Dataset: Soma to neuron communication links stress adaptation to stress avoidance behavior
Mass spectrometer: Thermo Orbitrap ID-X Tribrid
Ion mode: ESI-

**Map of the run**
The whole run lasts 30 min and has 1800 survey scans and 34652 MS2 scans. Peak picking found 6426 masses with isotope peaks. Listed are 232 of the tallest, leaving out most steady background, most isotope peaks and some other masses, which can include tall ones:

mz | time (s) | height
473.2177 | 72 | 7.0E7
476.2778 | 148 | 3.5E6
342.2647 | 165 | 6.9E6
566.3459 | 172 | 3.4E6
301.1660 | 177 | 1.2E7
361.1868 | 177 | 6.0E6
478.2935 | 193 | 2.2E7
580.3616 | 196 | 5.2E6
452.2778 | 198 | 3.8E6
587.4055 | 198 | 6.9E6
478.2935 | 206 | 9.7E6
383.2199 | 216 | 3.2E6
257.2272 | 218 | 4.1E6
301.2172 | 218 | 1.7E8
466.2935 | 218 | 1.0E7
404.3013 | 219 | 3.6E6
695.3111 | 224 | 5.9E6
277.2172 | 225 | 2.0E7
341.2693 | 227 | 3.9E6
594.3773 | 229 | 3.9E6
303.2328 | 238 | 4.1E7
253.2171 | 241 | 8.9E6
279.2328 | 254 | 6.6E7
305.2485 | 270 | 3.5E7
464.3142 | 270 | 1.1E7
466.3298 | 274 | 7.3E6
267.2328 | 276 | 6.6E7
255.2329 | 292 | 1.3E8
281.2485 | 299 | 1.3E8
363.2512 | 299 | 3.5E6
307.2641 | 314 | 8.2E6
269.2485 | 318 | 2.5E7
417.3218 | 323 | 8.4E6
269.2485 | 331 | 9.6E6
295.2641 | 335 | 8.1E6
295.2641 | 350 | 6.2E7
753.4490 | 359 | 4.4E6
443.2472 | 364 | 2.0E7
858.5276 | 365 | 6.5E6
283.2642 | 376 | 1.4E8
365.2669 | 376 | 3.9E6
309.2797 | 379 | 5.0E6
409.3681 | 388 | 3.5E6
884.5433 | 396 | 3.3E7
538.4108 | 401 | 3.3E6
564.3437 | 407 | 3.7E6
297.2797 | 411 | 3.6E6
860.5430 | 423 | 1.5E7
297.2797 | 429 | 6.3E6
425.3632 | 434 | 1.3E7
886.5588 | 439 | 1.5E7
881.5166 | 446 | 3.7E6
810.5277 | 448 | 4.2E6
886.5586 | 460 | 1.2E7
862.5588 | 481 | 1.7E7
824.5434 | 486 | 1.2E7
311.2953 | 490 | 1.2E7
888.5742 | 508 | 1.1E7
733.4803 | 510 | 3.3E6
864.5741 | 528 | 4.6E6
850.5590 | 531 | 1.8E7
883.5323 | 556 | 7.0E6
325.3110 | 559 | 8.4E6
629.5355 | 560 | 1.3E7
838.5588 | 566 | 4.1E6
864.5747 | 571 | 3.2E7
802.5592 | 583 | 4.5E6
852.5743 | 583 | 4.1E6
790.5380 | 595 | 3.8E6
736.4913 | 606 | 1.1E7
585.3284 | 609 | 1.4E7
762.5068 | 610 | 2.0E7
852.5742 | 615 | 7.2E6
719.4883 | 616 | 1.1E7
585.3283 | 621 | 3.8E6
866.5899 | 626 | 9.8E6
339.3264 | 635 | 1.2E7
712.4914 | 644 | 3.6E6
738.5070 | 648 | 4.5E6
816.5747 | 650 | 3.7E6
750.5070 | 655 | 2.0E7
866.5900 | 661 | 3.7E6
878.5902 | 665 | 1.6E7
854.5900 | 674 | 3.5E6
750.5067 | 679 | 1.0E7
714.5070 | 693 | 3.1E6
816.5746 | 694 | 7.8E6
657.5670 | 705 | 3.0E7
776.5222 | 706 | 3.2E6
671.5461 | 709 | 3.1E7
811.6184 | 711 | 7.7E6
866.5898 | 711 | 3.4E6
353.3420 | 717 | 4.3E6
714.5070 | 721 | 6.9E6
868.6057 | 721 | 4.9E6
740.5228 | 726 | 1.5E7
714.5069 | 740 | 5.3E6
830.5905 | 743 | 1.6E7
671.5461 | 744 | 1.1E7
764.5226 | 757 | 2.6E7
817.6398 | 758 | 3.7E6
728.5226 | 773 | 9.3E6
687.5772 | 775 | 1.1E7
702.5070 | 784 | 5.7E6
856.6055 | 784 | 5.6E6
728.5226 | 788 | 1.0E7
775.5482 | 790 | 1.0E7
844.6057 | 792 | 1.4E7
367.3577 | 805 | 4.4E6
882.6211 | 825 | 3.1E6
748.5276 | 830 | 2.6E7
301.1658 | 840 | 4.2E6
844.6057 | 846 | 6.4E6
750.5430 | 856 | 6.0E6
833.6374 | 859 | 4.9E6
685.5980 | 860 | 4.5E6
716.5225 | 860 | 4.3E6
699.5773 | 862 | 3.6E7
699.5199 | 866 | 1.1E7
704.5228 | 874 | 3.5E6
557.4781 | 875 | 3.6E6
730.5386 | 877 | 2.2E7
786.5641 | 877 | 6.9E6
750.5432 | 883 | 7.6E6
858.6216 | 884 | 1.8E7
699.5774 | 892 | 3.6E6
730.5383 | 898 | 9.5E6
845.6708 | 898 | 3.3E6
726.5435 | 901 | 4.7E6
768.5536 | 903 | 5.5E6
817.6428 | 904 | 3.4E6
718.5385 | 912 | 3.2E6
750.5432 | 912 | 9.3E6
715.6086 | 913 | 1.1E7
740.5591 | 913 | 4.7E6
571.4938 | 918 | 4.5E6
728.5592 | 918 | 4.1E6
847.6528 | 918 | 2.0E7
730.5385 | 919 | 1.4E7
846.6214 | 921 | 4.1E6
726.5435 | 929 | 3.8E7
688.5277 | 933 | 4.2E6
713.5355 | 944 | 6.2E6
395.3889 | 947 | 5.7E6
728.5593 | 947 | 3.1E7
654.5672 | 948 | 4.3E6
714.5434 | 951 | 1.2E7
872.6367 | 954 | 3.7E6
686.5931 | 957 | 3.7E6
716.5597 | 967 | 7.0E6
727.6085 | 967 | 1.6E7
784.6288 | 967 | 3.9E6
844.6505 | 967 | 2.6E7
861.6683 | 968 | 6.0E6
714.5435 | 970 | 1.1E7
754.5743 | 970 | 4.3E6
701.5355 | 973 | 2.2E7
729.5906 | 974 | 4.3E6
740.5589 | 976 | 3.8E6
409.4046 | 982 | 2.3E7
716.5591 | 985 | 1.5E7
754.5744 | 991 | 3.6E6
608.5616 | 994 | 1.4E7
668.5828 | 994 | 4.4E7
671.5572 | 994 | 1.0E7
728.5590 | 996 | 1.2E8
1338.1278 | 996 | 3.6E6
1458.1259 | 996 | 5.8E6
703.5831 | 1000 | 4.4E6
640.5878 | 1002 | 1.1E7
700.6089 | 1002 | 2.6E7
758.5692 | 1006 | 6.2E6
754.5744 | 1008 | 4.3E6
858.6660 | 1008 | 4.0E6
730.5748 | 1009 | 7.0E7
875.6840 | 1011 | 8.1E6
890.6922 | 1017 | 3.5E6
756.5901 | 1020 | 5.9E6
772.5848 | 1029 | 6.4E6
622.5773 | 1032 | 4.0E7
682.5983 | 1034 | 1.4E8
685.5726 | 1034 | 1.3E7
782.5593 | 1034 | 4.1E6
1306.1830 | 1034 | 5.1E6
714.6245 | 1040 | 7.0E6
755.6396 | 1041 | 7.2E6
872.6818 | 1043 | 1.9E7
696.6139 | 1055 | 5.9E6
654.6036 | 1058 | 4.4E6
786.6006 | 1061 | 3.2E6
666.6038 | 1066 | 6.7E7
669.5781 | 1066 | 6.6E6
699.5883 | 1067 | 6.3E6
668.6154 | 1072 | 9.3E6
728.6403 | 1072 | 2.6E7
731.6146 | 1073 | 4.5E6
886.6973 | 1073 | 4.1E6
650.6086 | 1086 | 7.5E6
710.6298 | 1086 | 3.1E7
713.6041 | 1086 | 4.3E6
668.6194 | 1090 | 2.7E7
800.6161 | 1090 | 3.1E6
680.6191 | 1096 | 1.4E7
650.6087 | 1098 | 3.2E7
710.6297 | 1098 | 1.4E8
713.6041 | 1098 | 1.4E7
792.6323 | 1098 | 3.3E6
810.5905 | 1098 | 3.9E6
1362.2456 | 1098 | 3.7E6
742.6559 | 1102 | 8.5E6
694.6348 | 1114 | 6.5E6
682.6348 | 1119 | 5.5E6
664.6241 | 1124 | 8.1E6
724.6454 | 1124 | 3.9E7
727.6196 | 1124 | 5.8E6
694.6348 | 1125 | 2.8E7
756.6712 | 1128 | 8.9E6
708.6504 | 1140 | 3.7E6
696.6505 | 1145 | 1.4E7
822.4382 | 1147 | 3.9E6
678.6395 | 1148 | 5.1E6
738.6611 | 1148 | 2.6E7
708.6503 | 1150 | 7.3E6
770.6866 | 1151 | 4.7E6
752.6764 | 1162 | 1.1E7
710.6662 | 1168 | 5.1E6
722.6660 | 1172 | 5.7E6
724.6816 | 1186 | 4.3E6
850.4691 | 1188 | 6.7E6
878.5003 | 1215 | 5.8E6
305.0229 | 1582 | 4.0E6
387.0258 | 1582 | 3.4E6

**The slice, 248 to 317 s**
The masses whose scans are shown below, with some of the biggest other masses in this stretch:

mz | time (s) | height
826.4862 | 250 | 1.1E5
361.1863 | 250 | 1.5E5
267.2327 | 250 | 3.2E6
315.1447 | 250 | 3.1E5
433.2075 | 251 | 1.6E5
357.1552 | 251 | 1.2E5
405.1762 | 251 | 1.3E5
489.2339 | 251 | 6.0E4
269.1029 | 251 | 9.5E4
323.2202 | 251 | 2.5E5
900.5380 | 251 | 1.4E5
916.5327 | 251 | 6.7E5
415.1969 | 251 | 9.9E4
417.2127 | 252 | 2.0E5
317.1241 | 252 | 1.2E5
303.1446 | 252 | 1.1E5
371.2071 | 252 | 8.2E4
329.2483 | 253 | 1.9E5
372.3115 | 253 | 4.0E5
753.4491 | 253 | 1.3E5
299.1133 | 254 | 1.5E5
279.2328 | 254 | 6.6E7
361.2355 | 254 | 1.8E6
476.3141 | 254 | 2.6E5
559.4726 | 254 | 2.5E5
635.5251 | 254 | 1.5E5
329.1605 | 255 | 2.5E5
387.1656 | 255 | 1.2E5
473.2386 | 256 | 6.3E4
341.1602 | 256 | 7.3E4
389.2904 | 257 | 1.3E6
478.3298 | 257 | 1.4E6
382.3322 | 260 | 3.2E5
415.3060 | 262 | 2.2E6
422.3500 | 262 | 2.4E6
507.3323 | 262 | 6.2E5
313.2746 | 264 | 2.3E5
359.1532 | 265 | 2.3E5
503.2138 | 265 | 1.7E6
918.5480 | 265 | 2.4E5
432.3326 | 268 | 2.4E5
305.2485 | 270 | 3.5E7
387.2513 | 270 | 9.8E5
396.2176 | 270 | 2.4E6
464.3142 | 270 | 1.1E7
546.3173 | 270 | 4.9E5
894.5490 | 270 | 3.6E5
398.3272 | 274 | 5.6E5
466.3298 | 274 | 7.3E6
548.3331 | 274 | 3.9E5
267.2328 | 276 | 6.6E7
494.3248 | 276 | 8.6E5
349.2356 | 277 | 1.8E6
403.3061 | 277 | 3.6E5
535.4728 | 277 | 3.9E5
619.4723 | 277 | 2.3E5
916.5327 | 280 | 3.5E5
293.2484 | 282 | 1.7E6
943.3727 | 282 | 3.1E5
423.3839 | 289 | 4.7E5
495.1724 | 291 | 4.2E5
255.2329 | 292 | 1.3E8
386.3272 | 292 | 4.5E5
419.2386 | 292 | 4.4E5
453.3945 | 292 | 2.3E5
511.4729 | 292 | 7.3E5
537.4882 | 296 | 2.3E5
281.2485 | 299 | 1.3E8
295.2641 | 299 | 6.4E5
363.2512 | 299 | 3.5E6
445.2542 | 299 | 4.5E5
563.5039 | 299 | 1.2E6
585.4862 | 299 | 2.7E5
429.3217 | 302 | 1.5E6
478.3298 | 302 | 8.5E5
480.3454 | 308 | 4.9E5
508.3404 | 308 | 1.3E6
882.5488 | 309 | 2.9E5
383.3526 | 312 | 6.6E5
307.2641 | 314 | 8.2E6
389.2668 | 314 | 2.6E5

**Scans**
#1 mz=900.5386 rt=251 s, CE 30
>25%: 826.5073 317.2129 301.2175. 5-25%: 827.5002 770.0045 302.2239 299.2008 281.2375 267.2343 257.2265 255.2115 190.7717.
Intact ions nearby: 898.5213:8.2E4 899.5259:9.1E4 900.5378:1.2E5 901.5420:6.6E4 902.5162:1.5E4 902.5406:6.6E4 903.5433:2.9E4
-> [M+CH3COO]- of PC 40:10;O, C48H76NO9P.
Peak assignments:
- 255.2115 C19H27-
- 257.2265 C19H29-
- 299.2008 C20H27O2-
- 301.2175 C20H29O2-
- 317.2129 C20H29O3-

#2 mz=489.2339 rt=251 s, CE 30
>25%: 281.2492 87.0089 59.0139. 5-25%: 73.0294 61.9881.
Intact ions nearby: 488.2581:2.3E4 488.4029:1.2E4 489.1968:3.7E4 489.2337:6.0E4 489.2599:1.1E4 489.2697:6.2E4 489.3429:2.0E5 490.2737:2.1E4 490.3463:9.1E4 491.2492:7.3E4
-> Ion formula probably C23H37O11-. The spectrum may be mixed.
Peak assignments:
- 59.0139 C2H3O2-
- 73.0294 C3H5O2-
- 87.0089 C3H3O3-
- 281.2492 C18H33O2-

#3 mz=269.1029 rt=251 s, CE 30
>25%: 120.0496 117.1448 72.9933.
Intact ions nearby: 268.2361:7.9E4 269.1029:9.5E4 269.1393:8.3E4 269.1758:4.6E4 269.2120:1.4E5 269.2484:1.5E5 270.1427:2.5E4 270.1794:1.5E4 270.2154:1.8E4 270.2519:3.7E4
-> Ion formula probably C13H17O6-. A better scan would help confirm this. The spectrum may be mixed.

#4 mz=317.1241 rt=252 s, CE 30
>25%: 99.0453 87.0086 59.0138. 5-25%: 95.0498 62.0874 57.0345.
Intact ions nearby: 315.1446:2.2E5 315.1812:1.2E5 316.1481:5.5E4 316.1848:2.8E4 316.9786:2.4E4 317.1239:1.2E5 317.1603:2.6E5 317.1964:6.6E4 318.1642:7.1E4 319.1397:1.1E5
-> Ion formula probably C14H21O8-. The spectrum may be mixed.
Peak assignments:
- 57.0345 C3H5O-
- 59.0138 C2H3O2-
- 87.0086 C3H3O3-
- 95.0498 C6H7O-
- 99.0453 C5H7O2-

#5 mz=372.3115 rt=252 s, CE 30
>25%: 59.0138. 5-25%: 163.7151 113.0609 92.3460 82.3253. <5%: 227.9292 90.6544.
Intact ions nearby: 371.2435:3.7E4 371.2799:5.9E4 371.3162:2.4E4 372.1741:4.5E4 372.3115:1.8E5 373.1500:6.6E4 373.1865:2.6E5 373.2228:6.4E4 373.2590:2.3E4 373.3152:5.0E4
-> Ion C21H42NO4-, likely [M-H]- of C21H43NO4; structure open.
Peak assignments:
- 59.0138 C2H3O2-
- 113.0609 C6H9O2-

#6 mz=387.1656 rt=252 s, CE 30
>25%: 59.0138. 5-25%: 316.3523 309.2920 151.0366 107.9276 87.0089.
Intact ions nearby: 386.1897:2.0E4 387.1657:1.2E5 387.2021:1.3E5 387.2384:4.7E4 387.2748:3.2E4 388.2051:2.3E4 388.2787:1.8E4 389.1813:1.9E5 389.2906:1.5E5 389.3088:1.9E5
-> Ion formula probably C18H27O9-. The spectrum may be mixed.
Peak assignments:
- 59.0138 C2H3O2-
- 87.0089 C3H3O3-

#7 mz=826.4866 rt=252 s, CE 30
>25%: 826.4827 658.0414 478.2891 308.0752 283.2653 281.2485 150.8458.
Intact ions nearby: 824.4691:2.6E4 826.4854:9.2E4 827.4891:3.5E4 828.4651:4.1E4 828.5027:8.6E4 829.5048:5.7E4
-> Tentatively the lipid PS 35:5 (C41H70NO10P, [M+CH3COO]-).

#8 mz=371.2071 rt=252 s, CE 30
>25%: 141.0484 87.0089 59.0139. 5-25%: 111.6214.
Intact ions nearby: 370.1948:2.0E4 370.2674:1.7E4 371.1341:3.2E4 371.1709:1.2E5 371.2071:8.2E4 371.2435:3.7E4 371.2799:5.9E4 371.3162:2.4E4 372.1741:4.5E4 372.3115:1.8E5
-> Ion formula C19H31O7-; adduct and structure open. The spectrum may be mixed.
Peak assignments:
- 59.0139 C2H3O2-
- 87.0089 C3H3O3-

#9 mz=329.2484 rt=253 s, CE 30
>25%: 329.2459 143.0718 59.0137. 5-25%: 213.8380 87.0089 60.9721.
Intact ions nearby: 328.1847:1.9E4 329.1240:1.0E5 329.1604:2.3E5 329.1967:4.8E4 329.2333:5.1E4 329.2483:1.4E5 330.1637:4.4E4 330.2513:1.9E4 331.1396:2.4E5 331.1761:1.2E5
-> Tentative formulas, best first: C22H33O2- 0.27. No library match. The spectrum may be mixed.

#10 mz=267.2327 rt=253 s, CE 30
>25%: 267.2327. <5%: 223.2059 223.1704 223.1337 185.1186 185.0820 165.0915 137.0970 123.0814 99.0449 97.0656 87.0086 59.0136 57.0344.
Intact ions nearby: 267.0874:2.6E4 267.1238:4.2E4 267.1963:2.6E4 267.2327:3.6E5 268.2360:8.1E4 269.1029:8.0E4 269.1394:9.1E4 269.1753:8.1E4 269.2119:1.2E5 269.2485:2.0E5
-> Ion C17H31O2-, likely [M-H]- of C17H32O2; structure open.
Peak assignments:
- 57.0344 C3H5O-
- 59.0136 C2H3O2-
- 97.0656 C6H9O-
- 99.0449 C5H7O2-
- 123.0814 C8H11O-
- 137.0970 C9H13O-
- 223.1704 C14H23O2- (loss of C3H8)
- 223.2059 C15H27O- (loss of C2H4O)
- 267.2327 precursor

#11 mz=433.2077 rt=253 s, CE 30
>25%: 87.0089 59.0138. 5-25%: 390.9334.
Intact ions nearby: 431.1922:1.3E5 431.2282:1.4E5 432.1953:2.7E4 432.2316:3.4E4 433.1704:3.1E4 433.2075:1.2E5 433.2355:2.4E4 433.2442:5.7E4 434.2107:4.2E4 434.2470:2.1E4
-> Ion formula probably C20H33O10-. A better scan would help confirm this.
Peak assignments:
- 59.0138 C2H3O2-
- 87.0089 C3H3O3-

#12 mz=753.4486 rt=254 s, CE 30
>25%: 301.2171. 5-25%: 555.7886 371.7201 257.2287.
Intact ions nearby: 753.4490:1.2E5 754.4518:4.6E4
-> [M-H]- of C44H67O8P; a weak lead is CCC=CCC=CCC=CCC=CCC=CCCCC(=O)OCC(COP(=O)(O)OC)OC(=O)CCCC=CCC=CCC=CCC=CCC=CCC or something close to it. Likely class: Glycerophospholipids. A better scan would help confirm this.
Peak assignments:
- 301.2171 C20H29O2-

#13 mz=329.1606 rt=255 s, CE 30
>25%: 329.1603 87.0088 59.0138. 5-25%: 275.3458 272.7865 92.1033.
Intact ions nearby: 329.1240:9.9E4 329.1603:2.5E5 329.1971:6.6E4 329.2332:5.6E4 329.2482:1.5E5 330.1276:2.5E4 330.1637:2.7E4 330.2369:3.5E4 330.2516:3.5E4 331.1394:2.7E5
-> Ion formula probably C16H25O7-. A better scan would help confirm this. The spectrum may be mixed.
Peak assignments:
- 59.0138 C2H3O2-
- 87.0088 C3H3O3-
- 329.1603 precursor

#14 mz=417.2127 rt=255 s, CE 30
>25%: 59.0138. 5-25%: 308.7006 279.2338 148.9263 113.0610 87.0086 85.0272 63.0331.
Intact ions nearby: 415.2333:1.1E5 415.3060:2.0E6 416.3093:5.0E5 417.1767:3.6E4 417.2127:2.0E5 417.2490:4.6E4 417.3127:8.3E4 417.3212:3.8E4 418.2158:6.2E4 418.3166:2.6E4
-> Ion formula C20H33O9-; adduct and structure open. A better scan would help confirm this. The spectrum may be mixed.
Peak assignments:
- 59.0138 C2H3O2-
- 87.0086 C3H3O3-
- 113.0610 C6H9O2-

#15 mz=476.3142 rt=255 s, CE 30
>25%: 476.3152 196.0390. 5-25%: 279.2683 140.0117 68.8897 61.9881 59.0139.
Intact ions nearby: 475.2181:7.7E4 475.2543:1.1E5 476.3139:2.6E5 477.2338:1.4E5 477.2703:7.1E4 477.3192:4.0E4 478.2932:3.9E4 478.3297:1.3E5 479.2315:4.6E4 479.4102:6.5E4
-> Ion formula C24H47NO6P-; adduct and structure open.
Peak assignments:
- 59.0139 C2H3O2-
- 140.0117 C2H7NO4P-
- 279.2683 C19H35O-
- 476.3152 precursor

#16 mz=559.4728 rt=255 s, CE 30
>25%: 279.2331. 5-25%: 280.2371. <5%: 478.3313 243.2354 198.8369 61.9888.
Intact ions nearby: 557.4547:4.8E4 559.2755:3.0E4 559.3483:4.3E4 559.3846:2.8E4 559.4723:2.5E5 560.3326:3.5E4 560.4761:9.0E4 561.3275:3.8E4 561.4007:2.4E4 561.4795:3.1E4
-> Ion formula C36H63O4-; adduct and structure open.
Peak assignments:
- 279.2331 C18H31O2-

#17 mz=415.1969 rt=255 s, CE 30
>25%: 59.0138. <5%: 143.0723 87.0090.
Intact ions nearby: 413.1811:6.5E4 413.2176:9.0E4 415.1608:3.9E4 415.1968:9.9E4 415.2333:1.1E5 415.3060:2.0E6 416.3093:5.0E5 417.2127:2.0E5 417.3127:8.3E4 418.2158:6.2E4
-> Ion formula probably C20H31O9-. The spectrum may be mixed.
Peak assignments:
- 59.0138 C2H3O2-

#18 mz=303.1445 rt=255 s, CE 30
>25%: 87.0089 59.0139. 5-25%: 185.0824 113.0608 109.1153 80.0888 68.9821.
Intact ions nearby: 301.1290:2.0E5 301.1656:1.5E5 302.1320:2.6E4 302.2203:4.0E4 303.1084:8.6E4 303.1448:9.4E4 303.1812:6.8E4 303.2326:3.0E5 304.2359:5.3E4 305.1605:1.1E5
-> Ion formula probably C14H23O7-. The spectrum may be mixed.
Peak assignments:
- 59.0139 C2H3O2-
- 87.0089 C3H3O3-
- 113.0608 C6H9O2-
- 185.0824 C9H13O4-

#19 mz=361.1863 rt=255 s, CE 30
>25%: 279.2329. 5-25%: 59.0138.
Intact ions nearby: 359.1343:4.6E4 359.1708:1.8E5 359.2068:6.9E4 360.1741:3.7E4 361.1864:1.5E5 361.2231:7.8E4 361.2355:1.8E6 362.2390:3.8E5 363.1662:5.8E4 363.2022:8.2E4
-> Ion formula C17H29O8-; adduct and structure open. A better scan would help confirm this. Much of the strong signal is not assigned to this ion. The spectrum may be mixed.

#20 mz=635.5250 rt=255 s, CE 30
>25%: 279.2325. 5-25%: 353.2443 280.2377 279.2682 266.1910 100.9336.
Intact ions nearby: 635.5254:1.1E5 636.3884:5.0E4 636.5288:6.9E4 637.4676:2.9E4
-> Ion formula probably C39H71O6-.
Peak assignments:
- 279.2325 C18H31O2-
- 279.2682 C19H35O-

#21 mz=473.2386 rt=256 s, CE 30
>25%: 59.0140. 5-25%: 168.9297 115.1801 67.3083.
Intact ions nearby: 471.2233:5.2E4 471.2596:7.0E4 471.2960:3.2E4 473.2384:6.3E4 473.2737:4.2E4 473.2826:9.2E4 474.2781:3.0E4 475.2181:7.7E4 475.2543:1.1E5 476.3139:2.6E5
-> Ion formula probably C23H37O10-. This ion alone may not settle the call. The spectrum may be mixed.
Peak assignments:
- 59.0140 C2H3O2-

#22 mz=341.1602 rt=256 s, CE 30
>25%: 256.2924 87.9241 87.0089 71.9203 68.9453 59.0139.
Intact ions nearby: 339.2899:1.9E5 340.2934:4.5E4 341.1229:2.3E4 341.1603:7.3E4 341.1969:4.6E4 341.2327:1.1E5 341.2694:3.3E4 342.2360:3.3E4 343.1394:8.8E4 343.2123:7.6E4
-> Ion formula probably C17H25O7-. A better scan would help confirm this. The spectrum may be mixed.

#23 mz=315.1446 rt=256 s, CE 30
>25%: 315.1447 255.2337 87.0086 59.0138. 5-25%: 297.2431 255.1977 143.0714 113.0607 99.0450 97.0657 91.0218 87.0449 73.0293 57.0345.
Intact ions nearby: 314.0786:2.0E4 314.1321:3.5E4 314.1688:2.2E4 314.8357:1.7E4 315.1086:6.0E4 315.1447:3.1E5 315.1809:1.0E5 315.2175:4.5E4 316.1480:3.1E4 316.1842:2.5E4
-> Ion formula probably C15H23O7-.
Peak assignments:
- 57.0345 C3H5O-
- 59.0138 C2H3O2-
- 73.0293 C3H5O2-
- 87.0086 C3H3O3-
- 87.0449 C4H7O2-
- 97.0657 C6H9O-
- 99.0450 C5H7O2-
- 113.0607 C6H9O2-
- 143.0714 C7H11O3-
- 315.1447 precursor

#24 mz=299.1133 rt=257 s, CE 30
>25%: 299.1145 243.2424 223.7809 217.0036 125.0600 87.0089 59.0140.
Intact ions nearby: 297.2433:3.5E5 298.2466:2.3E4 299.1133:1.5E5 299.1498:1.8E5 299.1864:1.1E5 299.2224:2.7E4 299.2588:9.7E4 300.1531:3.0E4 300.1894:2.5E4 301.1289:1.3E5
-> Ion formula probably C14H19O7-. A better scan would help confirm this. The spectrum may be mixed.
Peak assignments:
- 59.0140 C2H3O2-
- 87.0089 C3H3O3-
- 125.0600 C7H9O2-
- 299.1145 precursor

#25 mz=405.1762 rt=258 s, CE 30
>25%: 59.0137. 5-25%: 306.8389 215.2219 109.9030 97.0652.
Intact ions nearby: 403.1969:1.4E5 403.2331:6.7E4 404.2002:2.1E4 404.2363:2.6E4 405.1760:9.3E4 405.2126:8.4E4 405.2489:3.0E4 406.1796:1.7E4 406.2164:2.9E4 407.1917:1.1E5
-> Ion formula C18H29O10-; adduct and structure open.
Peak assignments:
- 59.0137 C2H3O2-
- 97.0652 C6H9O-

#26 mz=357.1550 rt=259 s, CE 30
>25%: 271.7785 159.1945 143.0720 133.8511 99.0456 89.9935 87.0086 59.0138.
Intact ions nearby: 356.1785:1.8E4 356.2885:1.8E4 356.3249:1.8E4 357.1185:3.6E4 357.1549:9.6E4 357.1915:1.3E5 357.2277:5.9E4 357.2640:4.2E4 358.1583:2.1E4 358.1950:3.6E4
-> Ion formula C17H25O8-; adduct and structure open.
Peak assignments:
- 59.0138 C2H3O2-
- 87.0086 C3H3O3-
- 99.0456 C5H7O2-
- 143.0720 C7H11O3-

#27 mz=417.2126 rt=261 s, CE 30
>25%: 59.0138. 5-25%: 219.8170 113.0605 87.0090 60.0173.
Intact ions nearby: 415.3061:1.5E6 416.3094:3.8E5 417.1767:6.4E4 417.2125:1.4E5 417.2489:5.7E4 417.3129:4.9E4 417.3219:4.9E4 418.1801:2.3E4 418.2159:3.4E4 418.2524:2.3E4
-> Ion formula C20H33O9-; adduct and structure open. A better scan would help confirm this. The spectrum may be mixed.
Peak assignments:
- 59.0138 C2H3O2-
- 87.0090 C3H3O3-
- 113.0605 C6H9O2-

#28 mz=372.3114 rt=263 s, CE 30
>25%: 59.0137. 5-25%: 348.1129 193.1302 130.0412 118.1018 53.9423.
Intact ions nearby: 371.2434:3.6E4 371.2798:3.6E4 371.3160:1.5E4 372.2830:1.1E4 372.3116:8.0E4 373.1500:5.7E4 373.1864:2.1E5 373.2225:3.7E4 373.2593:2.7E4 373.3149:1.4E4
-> Ion formula C21H42NO4-; adduct and structure open.
Peak assignments:
- 59.0137 C2H3O2-

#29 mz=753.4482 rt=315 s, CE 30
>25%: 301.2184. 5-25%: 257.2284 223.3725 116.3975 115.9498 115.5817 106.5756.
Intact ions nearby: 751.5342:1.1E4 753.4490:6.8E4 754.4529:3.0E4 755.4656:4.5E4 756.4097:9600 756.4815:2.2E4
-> Ion formula C44H66O8P-; adduct and structure open. A better scan would help confirm this.

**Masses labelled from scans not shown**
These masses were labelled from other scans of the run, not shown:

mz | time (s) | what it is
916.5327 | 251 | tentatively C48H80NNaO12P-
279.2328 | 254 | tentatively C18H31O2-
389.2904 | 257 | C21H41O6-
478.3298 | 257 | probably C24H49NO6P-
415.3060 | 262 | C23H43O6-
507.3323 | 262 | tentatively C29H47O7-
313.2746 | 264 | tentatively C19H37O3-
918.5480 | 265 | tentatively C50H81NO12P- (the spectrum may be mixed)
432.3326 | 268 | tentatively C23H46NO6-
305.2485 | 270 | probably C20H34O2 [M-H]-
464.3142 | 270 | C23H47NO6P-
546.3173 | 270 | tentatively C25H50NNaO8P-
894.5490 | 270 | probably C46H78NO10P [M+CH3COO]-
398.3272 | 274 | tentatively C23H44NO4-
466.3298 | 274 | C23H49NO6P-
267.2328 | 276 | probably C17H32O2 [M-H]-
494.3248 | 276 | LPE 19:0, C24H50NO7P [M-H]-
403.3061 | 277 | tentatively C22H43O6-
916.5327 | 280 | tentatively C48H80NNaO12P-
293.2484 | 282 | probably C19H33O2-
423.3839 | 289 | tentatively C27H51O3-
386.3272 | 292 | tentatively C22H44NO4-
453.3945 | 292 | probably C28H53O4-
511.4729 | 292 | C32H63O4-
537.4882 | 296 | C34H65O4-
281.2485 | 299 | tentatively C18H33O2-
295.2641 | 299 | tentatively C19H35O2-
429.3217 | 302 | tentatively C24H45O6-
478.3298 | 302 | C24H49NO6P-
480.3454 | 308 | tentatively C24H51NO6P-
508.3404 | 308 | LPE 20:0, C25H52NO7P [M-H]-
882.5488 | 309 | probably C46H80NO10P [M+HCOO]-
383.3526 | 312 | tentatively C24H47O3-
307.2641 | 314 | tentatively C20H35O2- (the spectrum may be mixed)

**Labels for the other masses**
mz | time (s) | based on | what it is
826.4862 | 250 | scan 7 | tentatively PS 35:5, C41H70NO10P [M+CH3COO]-
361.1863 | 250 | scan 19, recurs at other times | probably C17H29O8- (the spectrum may be mixed) (perhaps background, or a peak's tail)
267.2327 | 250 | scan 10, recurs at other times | probably C17H32O2 [M-H]- (perhaps background, or a peak's tail)
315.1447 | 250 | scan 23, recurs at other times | tentatively C15H23O7- (perhaps background, or a peak's tail)
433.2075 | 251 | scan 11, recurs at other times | tentatively C20H33O10- (perhaps background, or a peak's tail)
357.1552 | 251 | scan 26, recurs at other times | C17H25O8- (perhaps background, or a peak's tail)
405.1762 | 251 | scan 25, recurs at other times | C18H29O10- (perhaps background, or a peak's tail)
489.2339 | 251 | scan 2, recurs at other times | tentatively C23H37O11- (the spectrum may be mixed) (perhaps background, or a peak's tail)
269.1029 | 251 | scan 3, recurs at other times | tentatively C13H17O6- (the spectrum may be mixed) (perhaps background, or a peak's tail)
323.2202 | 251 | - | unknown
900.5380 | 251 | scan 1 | PC 40:10;O, C48H76NO9P [M+CH3COO]-
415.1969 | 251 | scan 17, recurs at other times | tentatively C20H31O9- (the spectrum may be mixed) (perhaps background, or a peak's tail)
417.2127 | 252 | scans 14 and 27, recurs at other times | probably C20H33O9- (the spectrum may be mixed) (perhaps background, or a peak's tail)
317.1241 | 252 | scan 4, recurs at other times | tentatively C14H21O8- (the spectrum may be mixed) (perhaps background, or a peak's tail)
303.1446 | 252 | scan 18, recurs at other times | tentatively C14H23O7- (the spectrum may be mixed) (perhaps background, or a peak's tail)
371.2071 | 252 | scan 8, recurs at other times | C19H31O7- (the spectrum may be mixed) (perhaps background, or a peak's tail)
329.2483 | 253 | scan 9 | unknown
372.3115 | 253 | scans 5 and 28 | probably C21H43NO4 [M-H]-
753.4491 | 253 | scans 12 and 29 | tentatively CCC=CCC=CCC=CCC=CCC=CCCCC(=O)OCC(COP(=O)(O)OC)OC(=O)CCCC=CCC=CCC=CCC=CCC=CCC or an isomer, C44H67O8P [M-H]-
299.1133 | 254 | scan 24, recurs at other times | tentatively C14H19O7- (the spectrum may be mixed) (perhaps background, or a peak's tail)
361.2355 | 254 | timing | probably [M-H+CH3COONa]- of the molecule that gives 279.2328 (tentatively C18H32O2)
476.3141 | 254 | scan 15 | C24H47NO6P-
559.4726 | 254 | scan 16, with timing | probably [2M-H]- of the molecule that gives 279.2328 (tentatively C18H32O2)
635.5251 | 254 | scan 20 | tentatively C39H71O6-
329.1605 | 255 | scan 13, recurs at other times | tentatively C16H25O7- (the spectrum may be mixed) (perhaps background, or a peak's tail)
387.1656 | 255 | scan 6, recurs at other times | tentatively C18H27O9- (the spectrum may be mixed) (perhaps background, or a peak's tail)
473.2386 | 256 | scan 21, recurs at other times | tentatively C23H37O10- (the spectrum may be mixed) (perhaps background, or a peak's tail)
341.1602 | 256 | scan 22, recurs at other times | tentatively C17H25O7- (the spectrum may be mixed) (perhaps background, or a peak's tail)
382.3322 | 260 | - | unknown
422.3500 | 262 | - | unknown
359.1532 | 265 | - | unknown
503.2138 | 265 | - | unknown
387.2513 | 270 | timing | probably [M-H+CH3COONa]- of the molecule that gives 305.2485 (C20H34O2)
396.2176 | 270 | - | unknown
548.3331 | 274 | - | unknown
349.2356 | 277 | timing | probably [M-H+CH3COONa]- of the molecule that gives 267.2328 (C17H32O2)
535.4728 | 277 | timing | probably [2M-H]- of the molecule that gives 267.2328 (C17H32O2)
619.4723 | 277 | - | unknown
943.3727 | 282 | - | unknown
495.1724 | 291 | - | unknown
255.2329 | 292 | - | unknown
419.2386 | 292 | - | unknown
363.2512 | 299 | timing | probably [M-H+CH3COONa]- of the molecule that gives 281.2485 (tentatively C18H34O2)
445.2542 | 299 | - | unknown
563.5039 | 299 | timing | probably [2M-H]- of the molecule that gives 281.2485 (tentatively C18H34O2)
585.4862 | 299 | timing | probably [2M+Na-2H]- of the molecule that gives 281.2485 (tentatively C18H34O2)
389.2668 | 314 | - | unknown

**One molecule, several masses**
- At 254 s, 3 masses probably come from one molecule, C18H32O2: 279.2328 [M-H]-, 361.2355 [M-H+CH3COONa]- and 559.4726 [2M-H]-.
- At 270 s, 2 masses probably come from one molecule, C20H34O2: 305.2485 [M-H]- and 387.2513 [M-H+CH3COONa]-.
- At 276 s, 3 masses probably come from one molecule, C17H32O2: 267.2328 [M-H]-, 349.2356 [M-H+CH3COONa]- and 535.4728 [2M-H]-.
- At 299 s, 4 masses probably come from one molecule, C18H34O2: 281.2485 [M-H]-, 363.2512 [M-H+CH3COONa]-, 563.5039 [2M-H]- and 585.4862 [2M+Na-2H]-.